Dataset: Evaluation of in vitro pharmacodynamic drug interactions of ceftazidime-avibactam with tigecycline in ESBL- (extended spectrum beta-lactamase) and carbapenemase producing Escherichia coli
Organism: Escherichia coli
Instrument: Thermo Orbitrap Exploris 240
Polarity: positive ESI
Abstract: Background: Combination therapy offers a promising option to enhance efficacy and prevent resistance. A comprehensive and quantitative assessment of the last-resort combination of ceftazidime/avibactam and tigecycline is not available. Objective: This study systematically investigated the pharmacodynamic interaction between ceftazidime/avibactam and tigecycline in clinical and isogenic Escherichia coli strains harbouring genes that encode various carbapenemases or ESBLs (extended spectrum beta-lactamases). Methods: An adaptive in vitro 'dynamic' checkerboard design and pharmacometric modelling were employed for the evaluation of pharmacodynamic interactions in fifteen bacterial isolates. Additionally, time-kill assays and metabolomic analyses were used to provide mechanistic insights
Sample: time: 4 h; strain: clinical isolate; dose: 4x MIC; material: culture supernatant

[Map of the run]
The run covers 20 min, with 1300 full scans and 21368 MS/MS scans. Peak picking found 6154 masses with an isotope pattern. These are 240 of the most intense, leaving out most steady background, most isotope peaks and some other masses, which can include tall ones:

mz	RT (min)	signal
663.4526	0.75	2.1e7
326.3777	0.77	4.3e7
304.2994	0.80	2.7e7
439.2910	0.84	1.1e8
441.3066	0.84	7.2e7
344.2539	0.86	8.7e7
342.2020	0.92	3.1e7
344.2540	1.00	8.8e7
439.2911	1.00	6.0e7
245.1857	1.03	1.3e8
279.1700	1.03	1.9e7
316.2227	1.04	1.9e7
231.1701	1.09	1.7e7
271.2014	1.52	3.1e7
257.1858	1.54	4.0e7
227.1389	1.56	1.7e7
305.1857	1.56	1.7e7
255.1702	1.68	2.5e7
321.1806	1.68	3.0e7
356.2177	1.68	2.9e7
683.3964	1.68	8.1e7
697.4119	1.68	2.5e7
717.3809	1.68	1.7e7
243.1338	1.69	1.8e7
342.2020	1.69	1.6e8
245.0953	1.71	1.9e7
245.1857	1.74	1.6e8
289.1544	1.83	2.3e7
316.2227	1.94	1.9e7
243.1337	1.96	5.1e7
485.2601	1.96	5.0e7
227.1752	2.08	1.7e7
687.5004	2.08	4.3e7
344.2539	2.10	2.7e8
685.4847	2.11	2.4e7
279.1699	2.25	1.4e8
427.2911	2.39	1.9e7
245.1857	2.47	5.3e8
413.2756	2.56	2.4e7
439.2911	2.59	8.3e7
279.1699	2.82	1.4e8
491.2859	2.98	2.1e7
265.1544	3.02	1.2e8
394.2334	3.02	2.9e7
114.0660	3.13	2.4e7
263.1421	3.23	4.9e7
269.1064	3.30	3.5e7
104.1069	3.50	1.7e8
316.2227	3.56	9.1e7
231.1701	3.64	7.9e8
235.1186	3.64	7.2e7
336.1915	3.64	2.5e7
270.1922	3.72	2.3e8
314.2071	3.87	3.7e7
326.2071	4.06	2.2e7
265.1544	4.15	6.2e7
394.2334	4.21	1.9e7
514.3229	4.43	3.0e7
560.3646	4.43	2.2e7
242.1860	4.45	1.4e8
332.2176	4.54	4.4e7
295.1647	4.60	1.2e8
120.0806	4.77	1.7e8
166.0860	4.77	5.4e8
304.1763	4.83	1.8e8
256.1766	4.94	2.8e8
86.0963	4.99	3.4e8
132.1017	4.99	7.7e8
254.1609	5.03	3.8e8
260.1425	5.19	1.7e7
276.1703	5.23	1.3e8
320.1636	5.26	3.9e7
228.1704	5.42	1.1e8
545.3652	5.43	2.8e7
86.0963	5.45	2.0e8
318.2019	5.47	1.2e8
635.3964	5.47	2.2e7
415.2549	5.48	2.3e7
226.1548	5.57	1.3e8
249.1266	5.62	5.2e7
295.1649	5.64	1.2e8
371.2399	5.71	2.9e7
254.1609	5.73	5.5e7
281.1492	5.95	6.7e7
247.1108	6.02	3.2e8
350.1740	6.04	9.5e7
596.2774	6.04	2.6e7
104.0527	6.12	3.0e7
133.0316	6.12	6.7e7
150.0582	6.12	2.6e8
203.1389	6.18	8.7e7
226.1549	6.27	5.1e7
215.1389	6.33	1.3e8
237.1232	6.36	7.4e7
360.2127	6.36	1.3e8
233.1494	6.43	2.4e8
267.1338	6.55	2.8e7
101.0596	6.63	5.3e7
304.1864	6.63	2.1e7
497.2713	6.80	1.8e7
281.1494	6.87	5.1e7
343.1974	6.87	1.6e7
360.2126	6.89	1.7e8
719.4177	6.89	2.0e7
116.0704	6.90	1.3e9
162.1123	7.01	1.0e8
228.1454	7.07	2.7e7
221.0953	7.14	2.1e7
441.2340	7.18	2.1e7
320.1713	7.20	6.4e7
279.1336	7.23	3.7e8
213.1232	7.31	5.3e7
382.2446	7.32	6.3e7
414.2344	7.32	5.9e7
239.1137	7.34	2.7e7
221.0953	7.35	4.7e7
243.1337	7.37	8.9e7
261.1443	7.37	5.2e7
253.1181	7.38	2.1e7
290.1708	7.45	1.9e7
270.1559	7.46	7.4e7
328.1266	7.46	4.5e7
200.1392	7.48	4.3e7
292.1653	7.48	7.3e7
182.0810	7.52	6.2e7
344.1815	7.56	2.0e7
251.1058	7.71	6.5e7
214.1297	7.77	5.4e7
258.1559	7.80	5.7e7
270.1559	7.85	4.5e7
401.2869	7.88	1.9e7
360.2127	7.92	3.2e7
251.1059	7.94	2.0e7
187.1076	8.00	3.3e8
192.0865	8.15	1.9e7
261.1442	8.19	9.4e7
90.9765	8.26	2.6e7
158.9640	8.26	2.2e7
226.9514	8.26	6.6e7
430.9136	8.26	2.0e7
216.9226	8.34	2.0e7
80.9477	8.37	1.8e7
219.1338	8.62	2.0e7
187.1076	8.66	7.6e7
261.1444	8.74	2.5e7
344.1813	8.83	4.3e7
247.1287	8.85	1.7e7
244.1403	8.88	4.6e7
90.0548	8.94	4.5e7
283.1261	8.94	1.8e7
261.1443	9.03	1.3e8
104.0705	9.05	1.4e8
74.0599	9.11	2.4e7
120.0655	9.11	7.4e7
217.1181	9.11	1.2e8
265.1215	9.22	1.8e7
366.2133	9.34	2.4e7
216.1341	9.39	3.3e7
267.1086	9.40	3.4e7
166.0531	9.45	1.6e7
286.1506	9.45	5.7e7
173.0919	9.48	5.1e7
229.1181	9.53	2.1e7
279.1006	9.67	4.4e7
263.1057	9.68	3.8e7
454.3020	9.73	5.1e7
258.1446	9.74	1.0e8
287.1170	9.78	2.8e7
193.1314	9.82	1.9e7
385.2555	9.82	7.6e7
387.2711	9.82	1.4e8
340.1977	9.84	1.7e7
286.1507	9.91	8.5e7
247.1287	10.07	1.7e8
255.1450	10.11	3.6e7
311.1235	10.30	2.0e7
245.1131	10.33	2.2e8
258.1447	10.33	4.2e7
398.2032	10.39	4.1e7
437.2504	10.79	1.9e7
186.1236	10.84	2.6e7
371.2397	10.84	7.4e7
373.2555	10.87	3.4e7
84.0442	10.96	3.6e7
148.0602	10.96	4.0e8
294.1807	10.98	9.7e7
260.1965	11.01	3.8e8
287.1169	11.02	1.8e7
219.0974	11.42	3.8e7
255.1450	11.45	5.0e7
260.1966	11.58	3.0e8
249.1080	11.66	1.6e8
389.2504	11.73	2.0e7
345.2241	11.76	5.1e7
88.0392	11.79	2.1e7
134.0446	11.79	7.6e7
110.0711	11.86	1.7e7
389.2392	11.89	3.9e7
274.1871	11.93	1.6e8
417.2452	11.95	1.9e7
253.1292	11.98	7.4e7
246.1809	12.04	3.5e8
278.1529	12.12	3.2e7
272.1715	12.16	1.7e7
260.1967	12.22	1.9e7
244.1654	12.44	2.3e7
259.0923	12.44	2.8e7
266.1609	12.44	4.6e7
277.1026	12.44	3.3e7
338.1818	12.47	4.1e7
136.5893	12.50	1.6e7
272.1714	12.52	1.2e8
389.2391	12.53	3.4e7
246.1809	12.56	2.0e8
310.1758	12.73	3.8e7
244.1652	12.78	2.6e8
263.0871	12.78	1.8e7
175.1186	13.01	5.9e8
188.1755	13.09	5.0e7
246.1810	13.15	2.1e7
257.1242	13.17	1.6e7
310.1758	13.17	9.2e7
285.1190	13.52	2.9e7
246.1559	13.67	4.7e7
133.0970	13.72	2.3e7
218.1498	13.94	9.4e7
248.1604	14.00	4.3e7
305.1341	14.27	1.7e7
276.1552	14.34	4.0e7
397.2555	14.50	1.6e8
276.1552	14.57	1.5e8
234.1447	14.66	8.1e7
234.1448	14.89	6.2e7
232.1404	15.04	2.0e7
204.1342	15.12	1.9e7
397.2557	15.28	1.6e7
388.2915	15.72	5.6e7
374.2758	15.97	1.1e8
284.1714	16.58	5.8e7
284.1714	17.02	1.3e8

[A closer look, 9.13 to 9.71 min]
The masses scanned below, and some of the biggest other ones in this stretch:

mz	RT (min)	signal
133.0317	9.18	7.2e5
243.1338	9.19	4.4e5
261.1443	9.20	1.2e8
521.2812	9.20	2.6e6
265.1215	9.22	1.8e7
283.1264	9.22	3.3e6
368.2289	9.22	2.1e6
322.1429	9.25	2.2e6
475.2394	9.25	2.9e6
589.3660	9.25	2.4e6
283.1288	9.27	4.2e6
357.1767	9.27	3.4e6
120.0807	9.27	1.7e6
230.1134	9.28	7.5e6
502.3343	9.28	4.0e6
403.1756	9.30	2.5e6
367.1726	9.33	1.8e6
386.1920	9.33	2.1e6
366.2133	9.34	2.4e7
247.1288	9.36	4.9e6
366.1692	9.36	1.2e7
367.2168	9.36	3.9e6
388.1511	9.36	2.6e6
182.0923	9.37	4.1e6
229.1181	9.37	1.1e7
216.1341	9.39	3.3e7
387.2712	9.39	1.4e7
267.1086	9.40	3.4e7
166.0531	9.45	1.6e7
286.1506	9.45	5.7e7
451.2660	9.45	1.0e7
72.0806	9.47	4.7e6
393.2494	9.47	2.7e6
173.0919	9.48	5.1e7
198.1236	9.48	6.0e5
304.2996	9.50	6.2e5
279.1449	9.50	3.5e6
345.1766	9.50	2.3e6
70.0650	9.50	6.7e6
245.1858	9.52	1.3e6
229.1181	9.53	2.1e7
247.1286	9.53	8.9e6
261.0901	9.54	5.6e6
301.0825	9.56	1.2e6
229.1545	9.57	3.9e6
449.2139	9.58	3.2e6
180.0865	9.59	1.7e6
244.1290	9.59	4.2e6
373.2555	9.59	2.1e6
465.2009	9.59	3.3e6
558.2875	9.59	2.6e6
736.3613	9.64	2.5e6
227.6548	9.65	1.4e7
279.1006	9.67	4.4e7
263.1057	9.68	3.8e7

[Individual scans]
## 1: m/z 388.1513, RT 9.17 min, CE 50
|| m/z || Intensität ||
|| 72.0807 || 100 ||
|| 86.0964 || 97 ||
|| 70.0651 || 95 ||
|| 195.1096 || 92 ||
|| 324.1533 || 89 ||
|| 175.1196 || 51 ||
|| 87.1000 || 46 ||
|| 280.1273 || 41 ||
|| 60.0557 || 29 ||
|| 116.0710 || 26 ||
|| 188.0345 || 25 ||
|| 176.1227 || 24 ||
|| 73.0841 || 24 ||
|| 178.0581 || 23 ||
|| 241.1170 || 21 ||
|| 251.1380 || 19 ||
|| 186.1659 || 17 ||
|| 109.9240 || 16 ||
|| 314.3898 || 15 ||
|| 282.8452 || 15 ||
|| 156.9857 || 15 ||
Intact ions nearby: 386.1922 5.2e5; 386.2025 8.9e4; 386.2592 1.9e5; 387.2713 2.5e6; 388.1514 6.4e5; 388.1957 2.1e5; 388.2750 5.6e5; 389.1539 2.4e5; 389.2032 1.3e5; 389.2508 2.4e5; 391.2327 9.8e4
By mass alone: 116.0710 C5H10NO2+, 86.0964 C5H12N+, 72.0807 C4H10N+, 70.0651 C4H8N+. No formula scored well. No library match. The spectrum may be mixed.

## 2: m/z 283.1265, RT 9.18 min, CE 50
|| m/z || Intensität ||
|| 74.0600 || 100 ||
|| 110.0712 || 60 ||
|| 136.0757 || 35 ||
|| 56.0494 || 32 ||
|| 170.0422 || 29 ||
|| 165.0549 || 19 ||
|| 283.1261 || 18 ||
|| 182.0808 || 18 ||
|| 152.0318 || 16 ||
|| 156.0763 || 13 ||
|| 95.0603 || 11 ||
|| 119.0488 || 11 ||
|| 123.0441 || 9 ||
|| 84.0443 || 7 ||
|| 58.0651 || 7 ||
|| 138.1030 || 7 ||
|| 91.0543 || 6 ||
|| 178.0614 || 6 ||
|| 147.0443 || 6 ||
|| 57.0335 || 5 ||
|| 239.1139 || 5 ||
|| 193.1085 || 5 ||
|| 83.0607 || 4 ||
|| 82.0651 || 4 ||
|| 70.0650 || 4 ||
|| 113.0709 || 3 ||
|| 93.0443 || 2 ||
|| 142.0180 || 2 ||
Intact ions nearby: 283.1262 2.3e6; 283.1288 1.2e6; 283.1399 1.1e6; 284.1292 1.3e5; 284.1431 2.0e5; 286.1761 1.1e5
Ion C11H20N2NaO5+, likely [M+Na]+ of C11H20N2O5; structure open. Estimated probability 0.92. Class: Carboxylic acids and derivatives. This scan alone may not settle the call. The spectrum may be mixed.
Fragment ions: 56.0494 C3H6N+ | 57.0335 C3H5O+ | 58.0651 C3H8N+ | 74.0600 C3H8NO+ | 82.0651 C5H8N+ | 83.0607 C4H7N2+ | 84.0443 C4H6NO+ | 91.0543 C7H7+ | 95.0603 C5H7N2+ | 119.0488 C8H7O+ | 123.0441 C7H7O2+ | 136.0757 C8H10NO+ | 147.0443 C9H7O2+ | 152.0318 C5H7NNaO3+ | 165.0549 C9H9O3+ | 170.0422 C5H9NNaO4+ | 182.0808 C9H12NO3+ | 283.1261 C11H20N2NaO5+ (precursor)

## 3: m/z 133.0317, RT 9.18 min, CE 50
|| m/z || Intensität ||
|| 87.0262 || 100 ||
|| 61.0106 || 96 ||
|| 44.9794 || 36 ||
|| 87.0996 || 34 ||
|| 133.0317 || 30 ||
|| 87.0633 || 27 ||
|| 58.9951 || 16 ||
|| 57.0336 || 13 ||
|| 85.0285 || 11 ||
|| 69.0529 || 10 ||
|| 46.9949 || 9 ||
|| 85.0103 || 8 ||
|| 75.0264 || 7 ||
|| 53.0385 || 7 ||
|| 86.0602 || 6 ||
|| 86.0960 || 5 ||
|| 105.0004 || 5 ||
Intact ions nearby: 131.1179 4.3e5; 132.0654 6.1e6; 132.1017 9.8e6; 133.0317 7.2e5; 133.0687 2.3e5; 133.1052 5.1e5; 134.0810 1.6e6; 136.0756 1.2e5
Ion C5H9O2S+, likely [M+H]+ of C5H8O2S; structure open. Estimated probability 0.72. The spectrum may be mixed.
Fragment ions: 44.9794 CHS+ loss of C4H8O2 | 46.9949 CH3S+ loss of C4H6O2 | 53.0385 C4H5+ loss of CH4O2S | 57.0336 C3H5O+ loss of C2H4OS | 58.9951 C2H3S+ loss of C3H6O2 | 61.0106 C2H5S+ loss of C3H4O2 | 75.0264 C3H7S+ loss of C2H2O2 | 85.0103 C4H5S+ loss of CH4O2 | 85.0285 C4H5O2+ loss of CH4S | 87.0262 C4H7S+ loss of CH2O2 | 105.0004 C3H5O2S+ loss of C2H4 | 133.0317 C5H9O2S+ (precursor)
Chance of each structure for C5H8O2S [M+H]+: 3-methylsulfanyloxolan-2-one, CSC1CCOC1=O 0.19 | other 0.81

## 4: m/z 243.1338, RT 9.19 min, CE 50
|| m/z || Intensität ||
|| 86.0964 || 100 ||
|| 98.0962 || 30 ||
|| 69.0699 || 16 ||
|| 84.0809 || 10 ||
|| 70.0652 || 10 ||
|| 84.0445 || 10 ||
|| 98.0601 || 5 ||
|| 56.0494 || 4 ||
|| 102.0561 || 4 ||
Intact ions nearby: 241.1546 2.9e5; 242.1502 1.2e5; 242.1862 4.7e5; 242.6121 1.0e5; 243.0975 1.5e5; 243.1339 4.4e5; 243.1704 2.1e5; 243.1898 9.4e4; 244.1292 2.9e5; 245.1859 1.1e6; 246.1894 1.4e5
The ion is C11H19N2O4+. This scan alone may not settle the call. Estimated probability 0.97. The spectrum may be mixed.
Fragment ions: 69.0699 C5H9+ | 70.0652 C4H8N+ | 84.0445 C4H6NO+ | 84.0809 C5H10N+ | 86.0964 C5H12N+ | 98.0601 C5H8NO+ | 98.0962 C6H12N+

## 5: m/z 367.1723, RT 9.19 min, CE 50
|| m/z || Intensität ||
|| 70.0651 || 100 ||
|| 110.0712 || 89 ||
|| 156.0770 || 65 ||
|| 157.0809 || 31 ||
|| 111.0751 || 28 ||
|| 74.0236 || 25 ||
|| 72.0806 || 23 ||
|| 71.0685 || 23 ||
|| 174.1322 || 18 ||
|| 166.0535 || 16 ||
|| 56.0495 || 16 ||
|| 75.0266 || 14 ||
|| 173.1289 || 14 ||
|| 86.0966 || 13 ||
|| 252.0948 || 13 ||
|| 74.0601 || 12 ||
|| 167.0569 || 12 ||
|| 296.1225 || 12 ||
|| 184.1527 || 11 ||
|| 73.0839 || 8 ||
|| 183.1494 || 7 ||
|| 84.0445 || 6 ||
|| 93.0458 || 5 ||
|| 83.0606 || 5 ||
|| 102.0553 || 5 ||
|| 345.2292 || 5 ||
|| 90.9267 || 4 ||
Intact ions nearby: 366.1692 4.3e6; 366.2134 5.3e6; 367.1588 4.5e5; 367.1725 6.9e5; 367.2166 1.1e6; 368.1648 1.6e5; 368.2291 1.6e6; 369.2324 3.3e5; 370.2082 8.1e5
Ion C14H28N3O6S+, likely [M+H]+ of C14H27N3O6S; structure open. The selected precursor is its M+1 isotope peak. Estimated probability 0.92. The spectrum may be mixed.

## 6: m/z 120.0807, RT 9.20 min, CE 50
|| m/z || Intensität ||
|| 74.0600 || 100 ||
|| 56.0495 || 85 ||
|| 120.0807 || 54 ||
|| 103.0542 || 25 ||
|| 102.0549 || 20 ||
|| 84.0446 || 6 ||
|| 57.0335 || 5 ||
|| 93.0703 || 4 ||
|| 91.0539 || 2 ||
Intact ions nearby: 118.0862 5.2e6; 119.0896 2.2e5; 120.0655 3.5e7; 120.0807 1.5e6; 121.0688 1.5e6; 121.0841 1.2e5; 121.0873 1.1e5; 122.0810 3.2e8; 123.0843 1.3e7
The ion is C8H10N+. Possibly formed in the source. The spectrum may be mixed.

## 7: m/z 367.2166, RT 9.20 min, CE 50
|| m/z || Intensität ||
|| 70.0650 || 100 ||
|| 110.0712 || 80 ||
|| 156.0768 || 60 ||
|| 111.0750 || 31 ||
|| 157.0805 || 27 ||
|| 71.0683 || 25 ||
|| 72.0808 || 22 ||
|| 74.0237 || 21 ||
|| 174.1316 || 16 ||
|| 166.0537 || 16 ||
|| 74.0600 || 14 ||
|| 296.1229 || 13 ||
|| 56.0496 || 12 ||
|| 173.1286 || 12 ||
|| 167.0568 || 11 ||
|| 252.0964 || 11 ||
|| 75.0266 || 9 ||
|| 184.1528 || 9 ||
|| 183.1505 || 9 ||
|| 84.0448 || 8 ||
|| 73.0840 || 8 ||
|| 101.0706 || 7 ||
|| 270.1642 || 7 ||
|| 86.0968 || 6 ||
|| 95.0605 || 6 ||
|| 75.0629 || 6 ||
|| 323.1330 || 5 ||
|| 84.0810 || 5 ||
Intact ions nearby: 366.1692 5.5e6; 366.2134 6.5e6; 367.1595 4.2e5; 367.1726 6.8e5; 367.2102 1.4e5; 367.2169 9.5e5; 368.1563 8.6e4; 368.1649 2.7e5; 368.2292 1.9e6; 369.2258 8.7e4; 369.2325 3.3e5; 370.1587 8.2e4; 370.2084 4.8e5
[M+H]+ of C17H27N5O4; a weak lead is CCC(C)C(NC(=O)C1CCCN1)C(=O)NC(Cc1cnc[nH]1)C(=O)O or something close to it. The selected precursor is its M+1 isotope peak. Estimated probability 0.50. The spectrum may be mixed.

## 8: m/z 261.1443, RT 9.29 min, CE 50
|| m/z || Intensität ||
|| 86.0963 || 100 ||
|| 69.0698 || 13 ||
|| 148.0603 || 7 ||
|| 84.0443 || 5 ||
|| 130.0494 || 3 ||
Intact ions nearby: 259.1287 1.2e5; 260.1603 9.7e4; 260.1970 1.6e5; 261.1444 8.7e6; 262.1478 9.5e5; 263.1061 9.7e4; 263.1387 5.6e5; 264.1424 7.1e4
Appears at about the same time as scan 2, and the two masses fit one molecule, C11H20N2O5, as [M+Na]+ there and [M+H]+ here. [M+H]+ of C11H20N2O5. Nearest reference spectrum Leu-Glu, CC(C)CC(N)C(=O)NC(CCC(=O)O)C(=O)O; the fit is partial, so an isomer is as likely. The spectrum does not separate it from Isoleucylglutamate (CCC(C)C(N)C(=O)NC(CCC(=O)O)C(=O)O).
Fragment ions: 69.0698 C5H9+ | 84.0443 C4H6NO+ | 86.0963 C5H12N+ | 130.0494 C5H8NO3+ | 148.0603 C5H10NO4+

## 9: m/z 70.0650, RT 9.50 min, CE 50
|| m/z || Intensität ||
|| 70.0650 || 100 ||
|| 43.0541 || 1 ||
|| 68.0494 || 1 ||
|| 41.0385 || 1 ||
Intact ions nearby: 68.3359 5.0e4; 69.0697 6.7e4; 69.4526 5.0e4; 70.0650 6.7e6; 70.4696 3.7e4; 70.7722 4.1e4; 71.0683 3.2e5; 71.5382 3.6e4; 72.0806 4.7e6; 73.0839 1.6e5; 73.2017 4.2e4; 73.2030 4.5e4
The ion is C4H8N+. Possibly formed in the source. Estimated probability 0.99.
Fragment ions: 41.0385 C3H5+ loss of CH3N | 43.0541 C3H7+ loss of HCN | 70.0650 C4H8N+ (precursor)

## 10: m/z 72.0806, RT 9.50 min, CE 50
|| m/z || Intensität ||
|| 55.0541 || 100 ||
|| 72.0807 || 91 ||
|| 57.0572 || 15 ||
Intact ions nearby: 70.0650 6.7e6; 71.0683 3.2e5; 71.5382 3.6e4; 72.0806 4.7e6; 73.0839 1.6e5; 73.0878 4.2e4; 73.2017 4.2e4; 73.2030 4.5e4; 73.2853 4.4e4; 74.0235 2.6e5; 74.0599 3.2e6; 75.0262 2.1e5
The ion is C4H10N+. Possibly formed in the source. Estimated probability 1.00.
Fragment ions: 55.0541 C4H7+ loss of NH3 | 72.0807 C4H10N+ (precursor)

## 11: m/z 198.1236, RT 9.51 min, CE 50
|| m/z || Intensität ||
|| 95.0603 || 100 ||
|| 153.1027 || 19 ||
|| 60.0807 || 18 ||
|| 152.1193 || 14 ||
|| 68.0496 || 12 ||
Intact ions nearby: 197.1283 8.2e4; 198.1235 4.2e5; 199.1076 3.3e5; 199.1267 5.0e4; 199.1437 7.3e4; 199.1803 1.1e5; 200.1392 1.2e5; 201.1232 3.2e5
Ion C9H16N3O2+, likely [M+H]+ of C9H15N3O2; structure open. Estimated probability 0.85.
Fragment ions: 60.0807 C3H10N+ | 68.0496 C4H6N+ | 95.0603 C5H7N2+ | 153.1027 C8H13N2O+ loss of CH3NO
Chance of each structure for C9H15N3O2 [M+H]+: Hercynine, C[N+](C)(C)C(Cc1cnc[nH]1)C(=O)[O-] 0.48 | 3-(1H-imidazol-5-yl)-2-(propylamino)propanoic acid, CCCNC(Cc1cnc[nH]1)C(=O)O 0.06 | other 0.46

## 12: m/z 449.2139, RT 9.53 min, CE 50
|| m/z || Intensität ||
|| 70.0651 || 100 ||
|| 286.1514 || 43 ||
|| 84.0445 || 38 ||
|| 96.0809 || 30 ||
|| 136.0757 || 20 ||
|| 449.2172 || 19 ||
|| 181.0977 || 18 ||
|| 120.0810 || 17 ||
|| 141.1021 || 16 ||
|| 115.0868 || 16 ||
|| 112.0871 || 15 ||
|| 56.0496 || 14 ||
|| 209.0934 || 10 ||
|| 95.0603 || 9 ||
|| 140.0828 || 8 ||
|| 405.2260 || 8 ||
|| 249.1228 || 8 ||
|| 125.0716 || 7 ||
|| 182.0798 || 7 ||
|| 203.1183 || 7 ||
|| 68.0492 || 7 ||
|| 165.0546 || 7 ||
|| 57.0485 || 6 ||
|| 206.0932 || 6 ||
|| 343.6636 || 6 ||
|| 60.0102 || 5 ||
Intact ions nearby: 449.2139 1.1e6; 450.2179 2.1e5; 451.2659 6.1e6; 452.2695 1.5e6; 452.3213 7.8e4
Ion formula probably C20H29N6O6+. Estimated probability 0.82.
Fragment ions: 56.0496 C3H6N+ | 68.0492 C4H6N+ | 70.0651 C4H8N+ | 84.0445 C4H6NO+ | 95.0603 C5H7N2+ | 96.0809 C6H10N+ | 112.0871 C5H10N3+ | 115.0868 C5H11N2O+ | 120.0810 C8H10N+ | 125.0716 C6H9N2O+ | 136.0757 C8H10NO+ | 141.1021 C7H13N2O+ | 165.0546 C9H9O3+ | 181.0977 C9H13N2O2+ | 203.1183 C12H15N2O+ | 249.1228 C13H17N2O3+ | 286.1514 C11H20N5O4+ | 449.2172 C20H29N6O6+ (precursor)

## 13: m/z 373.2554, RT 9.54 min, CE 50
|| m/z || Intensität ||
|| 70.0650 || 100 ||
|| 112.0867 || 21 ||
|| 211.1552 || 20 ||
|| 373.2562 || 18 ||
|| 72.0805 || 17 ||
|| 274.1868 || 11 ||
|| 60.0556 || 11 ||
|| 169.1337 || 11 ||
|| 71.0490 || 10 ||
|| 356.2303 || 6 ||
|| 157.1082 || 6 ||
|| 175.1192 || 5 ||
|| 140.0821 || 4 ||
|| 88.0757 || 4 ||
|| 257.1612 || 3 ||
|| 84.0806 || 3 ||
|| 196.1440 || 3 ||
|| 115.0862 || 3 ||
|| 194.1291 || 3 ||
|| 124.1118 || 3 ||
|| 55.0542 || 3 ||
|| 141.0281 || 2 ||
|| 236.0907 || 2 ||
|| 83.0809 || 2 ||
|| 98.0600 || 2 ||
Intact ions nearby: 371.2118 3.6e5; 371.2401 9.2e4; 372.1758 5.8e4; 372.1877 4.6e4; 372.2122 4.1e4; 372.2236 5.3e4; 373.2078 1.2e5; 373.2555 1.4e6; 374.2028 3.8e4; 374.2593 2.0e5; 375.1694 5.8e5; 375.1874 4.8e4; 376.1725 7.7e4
[M+H]+ of C16H32N6O4; a weak lead is Arg-Val-Val, CC(C)C(NC(=O)C(NC(=O)C(N)CCCN=C(N)N)C(C)C)C(=O)O or something close to it. Estimated probability 0.50.
Fragment ions: 70.0650 C4H8N+ | 71.0490 C4H7O+ | 72.0805 C4H10N+ | 112.0867 C5H10N3+ | 140.0821 C6H10N3O+ | 157.1082 C6H13N4O+ | 169.1337 C9H17N2O+ | 175.1192 C6H15N4O2+ | 211.1552 C10H19N4O+ | 274.1868 C11H24N5O3+ loss of C5H9NO | 373.2562 C16H33N6O4+ (precursor)

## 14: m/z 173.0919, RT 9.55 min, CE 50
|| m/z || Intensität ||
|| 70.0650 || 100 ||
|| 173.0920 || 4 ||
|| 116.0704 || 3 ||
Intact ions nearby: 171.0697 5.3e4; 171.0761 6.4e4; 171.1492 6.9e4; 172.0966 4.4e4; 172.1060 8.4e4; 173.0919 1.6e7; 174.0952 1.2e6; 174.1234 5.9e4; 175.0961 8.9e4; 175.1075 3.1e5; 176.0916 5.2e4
Ion C7H13N2O3+, likely [M+H]+ of C7H12N2O3; structure open. Estimated probability 0.98.
Fragment ions: 70.0650 C4H8N+ | 173.0920 C7H13N2O3+ (precursor)
Chance of each structure for C7H12N2O3 [M+H]+: H-pro-gly-oh, O=C(O)CNC(=O)C1CCCN1 0.24 | Glycyl-L-proline, NCC(=O)N1CCCC1C(=O)O 0.16 | other 0.60

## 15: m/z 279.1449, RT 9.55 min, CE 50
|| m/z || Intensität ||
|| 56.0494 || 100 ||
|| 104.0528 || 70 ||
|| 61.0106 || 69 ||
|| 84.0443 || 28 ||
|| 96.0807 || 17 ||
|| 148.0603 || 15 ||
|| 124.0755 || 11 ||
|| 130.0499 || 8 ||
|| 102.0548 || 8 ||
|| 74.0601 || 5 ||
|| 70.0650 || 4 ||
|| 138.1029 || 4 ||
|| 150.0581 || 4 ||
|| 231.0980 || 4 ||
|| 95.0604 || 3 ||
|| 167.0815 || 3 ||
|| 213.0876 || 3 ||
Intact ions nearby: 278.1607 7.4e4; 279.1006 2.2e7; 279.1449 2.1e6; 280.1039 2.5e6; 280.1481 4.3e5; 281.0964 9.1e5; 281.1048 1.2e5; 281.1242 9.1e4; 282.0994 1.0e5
By mass alone: 130.0499 C5H8NO3+, 124.0755 C7H10NO+, 102.0548 C4H8NO2+, 96.0807 C6H10N+, 84.0443 C4H6NO+, 56.0494 C3H6N+. No formula scored well. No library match. The spectrum may be mixed.

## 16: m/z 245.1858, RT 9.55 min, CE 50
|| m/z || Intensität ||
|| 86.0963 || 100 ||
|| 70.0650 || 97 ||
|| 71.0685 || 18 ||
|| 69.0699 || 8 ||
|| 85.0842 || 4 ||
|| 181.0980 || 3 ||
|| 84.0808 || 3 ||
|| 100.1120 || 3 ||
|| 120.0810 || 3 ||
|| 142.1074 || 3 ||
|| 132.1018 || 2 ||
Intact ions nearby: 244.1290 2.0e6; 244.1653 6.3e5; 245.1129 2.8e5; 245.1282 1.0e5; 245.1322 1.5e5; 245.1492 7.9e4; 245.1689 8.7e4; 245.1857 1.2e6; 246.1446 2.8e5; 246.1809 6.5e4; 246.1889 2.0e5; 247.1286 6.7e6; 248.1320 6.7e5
Ion C12H25N2O3+, likely [M+H]+ of C12H24N2O3; structure open. This scan alone may not settle the call. Estimated probability 0.89.
Fragment ions: 69.0699 C5H9+ | 70.0650 C4H8N+ | 86.0963 C5H12N+

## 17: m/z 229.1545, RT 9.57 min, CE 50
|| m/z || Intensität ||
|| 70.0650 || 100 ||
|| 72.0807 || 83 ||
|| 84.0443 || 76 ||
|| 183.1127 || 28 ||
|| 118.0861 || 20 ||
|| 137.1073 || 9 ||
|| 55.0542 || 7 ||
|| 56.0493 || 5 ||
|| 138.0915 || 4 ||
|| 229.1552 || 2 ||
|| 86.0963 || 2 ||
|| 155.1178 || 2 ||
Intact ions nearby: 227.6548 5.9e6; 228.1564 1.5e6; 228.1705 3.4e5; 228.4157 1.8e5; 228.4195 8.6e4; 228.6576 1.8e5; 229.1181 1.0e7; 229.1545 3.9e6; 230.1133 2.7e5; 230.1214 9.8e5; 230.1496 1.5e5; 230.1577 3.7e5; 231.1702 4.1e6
Ion C11H21N2O3+, likely [M+H]+ of C11H20N2O3; structure open. Estimated probability 0.86. Class: Carboxylic acids and derivatives. The spectrum may be mixed.
Fragment ions: 55.0542 C4H7+ | 56.0493 C3H6N+ | 70.0650 C4H8N+ | 72.0807 C4H10N+ | 84.0443 C4H6NO+ | 118.0861 C5H12NO2+ | 137.1073 C8H13N2+ loss of C3H8O3 | 183.1127 C9H15N2O2+ loss of C2H6O | 229.1552 C11H21N2O3+ (precursor)

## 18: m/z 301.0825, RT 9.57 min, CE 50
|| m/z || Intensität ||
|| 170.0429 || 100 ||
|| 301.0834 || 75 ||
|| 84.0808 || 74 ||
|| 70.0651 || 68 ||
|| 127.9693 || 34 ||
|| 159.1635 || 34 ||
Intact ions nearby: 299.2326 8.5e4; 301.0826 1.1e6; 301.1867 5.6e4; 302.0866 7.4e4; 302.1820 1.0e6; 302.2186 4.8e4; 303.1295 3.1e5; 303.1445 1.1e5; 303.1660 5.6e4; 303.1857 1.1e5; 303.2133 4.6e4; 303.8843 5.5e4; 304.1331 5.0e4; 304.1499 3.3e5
Ion C10H18N2NaO5S+, likely [M+Na]+ of C10H18N2O5S; structure open. This scan alone may not settle the call. Estimated probability 0.78.
Fragment ions: 70.0651 C4H8N+ | 84.0808 C5H10N+ | 170.0429 C5H9NNaO4+ | 301.0834 C10H18N2NaO5S+ (precursor)
Chance of each structure for C10H18N2O5S [M+Na]+: Met-Glu, CSCCC(N)C(=O)NC(CCC(=O)O)C(=O)O 0.11 | other 0.89

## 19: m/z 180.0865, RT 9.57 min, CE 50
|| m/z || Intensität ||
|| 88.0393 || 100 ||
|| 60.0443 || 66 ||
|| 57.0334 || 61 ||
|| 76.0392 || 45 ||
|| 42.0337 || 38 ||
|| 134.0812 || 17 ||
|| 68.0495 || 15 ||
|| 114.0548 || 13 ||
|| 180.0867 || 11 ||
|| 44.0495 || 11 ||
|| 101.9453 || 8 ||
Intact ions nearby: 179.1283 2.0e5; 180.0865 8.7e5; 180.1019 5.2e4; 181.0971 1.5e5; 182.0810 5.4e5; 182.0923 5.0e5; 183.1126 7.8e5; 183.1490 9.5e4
Likely Tricine, O=C(O)CNC(CO)(CO)CO (C6H13NO5, [M+H]+). Estimated probability 0.75. Class: Carboxylic acids and derivatives.
Fragment ions: 42.0337 C2H4N+ | 44.0495 C2H6N+ | 57.0334 C3H5O+ | 60.0443 C2H6NO+ | 68.0495 C4H6N+ | 76.0392 C2H6NO2+ | 88.0393 C3H6NO2+ loss of C3H8O3 | 114.0548 C5H8NO2+ | 134.0812 C5H12NO3+ loss of CH2O2 | 180.0867 C6H14NO5+ (precursor)
Chance of each structure for C6H13NO5 [M+H]+: Tricine, O=C(O)CNC(CO)(CO)CO 0.75 | 2-amino-3-(2,3-dihydroxypropoxy)propanoic acid, NC(COCC(O)CO)C(=O)O 0.05 | other 0.20

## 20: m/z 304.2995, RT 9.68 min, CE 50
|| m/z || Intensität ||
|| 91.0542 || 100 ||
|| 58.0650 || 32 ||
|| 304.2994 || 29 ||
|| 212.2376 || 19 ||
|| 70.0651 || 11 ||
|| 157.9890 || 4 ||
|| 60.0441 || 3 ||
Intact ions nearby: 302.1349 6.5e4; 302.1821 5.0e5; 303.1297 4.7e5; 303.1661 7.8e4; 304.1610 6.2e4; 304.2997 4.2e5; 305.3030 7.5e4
The ion is C21H38N+. Estimated probability 1.00. Class: Benzene and substituted derivatives.
Fragment ions: 58.0650 C3H8N+ | 70.0651 C4H8N+ | 91.0542 C7H7+ | 212.2376 C14H30N+ loss of C7H8 | 304.2994 C21H38N+ (precursor)

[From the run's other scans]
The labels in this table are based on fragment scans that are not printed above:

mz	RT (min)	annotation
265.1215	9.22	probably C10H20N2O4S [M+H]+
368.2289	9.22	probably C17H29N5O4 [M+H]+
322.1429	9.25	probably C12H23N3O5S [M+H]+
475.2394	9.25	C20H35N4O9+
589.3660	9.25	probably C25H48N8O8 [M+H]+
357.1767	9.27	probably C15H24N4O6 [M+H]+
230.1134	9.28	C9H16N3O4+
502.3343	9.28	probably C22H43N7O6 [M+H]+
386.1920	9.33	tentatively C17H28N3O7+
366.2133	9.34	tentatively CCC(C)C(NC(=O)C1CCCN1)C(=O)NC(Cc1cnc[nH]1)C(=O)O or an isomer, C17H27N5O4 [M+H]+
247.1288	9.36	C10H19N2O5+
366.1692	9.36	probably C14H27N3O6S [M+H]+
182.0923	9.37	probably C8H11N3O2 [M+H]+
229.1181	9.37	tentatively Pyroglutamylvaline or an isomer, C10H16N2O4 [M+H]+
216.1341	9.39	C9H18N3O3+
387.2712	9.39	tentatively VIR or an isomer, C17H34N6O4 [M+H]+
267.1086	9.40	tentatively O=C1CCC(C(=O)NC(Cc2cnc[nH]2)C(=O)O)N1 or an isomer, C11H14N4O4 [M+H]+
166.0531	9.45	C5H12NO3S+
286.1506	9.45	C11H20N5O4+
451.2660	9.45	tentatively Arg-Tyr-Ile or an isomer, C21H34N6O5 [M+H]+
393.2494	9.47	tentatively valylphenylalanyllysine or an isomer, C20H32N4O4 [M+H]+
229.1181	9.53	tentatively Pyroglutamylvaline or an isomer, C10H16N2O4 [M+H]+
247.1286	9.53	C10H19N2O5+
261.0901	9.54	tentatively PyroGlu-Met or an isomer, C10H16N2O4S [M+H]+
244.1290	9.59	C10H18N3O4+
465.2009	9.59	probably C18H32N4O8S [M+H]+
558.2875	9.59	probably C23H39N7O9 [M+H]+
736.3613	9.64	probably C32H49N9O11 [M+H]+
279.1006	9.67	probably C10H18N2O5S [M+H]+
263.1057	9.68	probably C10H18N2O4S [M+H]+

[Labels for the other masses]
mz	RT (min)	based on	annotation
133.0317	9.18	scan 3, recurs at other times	probably C5H8O2S [M+H]+ (the spectrum may be mixed) (perhaps background, or a peak's tail)
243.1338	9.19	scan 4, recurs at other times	probably C11H19N2O4+ (the spectrum may be mixed) (perhaps background, or a peak's tail)
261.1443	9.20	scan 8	tentatively Leu-Glu or an isomer, C11H20N2O5 [M+H]+
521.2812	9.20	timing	probably [2M+H]+ of the molecule that gives 261.1443 (tentatively Leu-Glu or an isomer)
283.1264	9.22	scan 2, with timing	probably [M+Na]+ of the molecule that gives 261.1443 (tentatively Leu-Glu or an isomer)
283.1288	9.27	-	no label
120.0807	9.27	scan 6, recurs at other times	probably C8H10N+ (the spectrum may be mixed) (perhaps background, or a peak's tail)
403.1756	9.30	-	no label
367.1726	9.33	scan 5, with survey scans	probably an isotope peak of 366.1692
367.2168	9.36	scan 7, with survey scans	probably an isotope peak of 366.2133
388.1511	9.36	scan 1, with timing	probably [M+Na]+ of the molecule that gives 366.1692 (C14H27N3O6S)
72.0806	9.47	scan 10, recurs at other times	C4H10N+ (perhaps background, or a peak's tail)
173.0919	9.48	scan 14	probably C7H12N2O3 [M+H]+
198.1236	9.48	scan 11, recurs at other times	probably C9H15N3O2 [M+H]+ (perhaps background, or a peak's tail)
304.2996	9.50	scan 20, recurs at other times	C21H38N+ (perhaps background, or a peak's tail)
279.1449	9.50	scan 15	no label
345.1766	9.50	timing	probably [2M+H]+ of the molecule that gives 173.0919 (C7H12N2O3)
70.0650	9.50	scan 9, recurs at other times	C4H8N+ (perhaps background, or a peak's tail)
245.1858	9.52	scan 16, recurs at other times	probably C12H24N2O3 [M+H]+ (perhaps background, or a peak's tail)
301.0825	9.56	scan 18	probably C10H18N2O5S [M+Na]+
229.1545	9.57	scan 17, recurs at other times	probably C11H20N2O3 [M+H]+ (the spectrum may be mixed) (perhaps background, or a peak's tail)
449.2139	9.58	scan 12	tentatively C20H29N6O6+
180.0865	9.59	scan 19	likely Tricine, C6H13NO5 [M+H]+, usually a lab contaminant
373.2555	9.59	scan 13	tentatively Arg-Val-Val or an isomer, C16H32N6O4 [M+H]+
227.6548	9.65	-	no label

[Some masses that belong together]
- At 9.20 min, 3 masses probably come from one molecule, tentatively Leu-Glu or an isomer (C11H20N2O5): 261.1443 [M+H]+, 283.1264 [M+Na]+ and 521.2812 [2M+H]+.
- At 9.36 min, 2 masses probably come from one molecule, C14H27N3O6S: 366.1692 [M+H]+ and 388.1511 [M+Na]+.
- At 9.48 min, 2 masses probably come from one molecule, C7H12N2O3: 173.0919 [M+H]+ and 345.1766 [2M+H]+.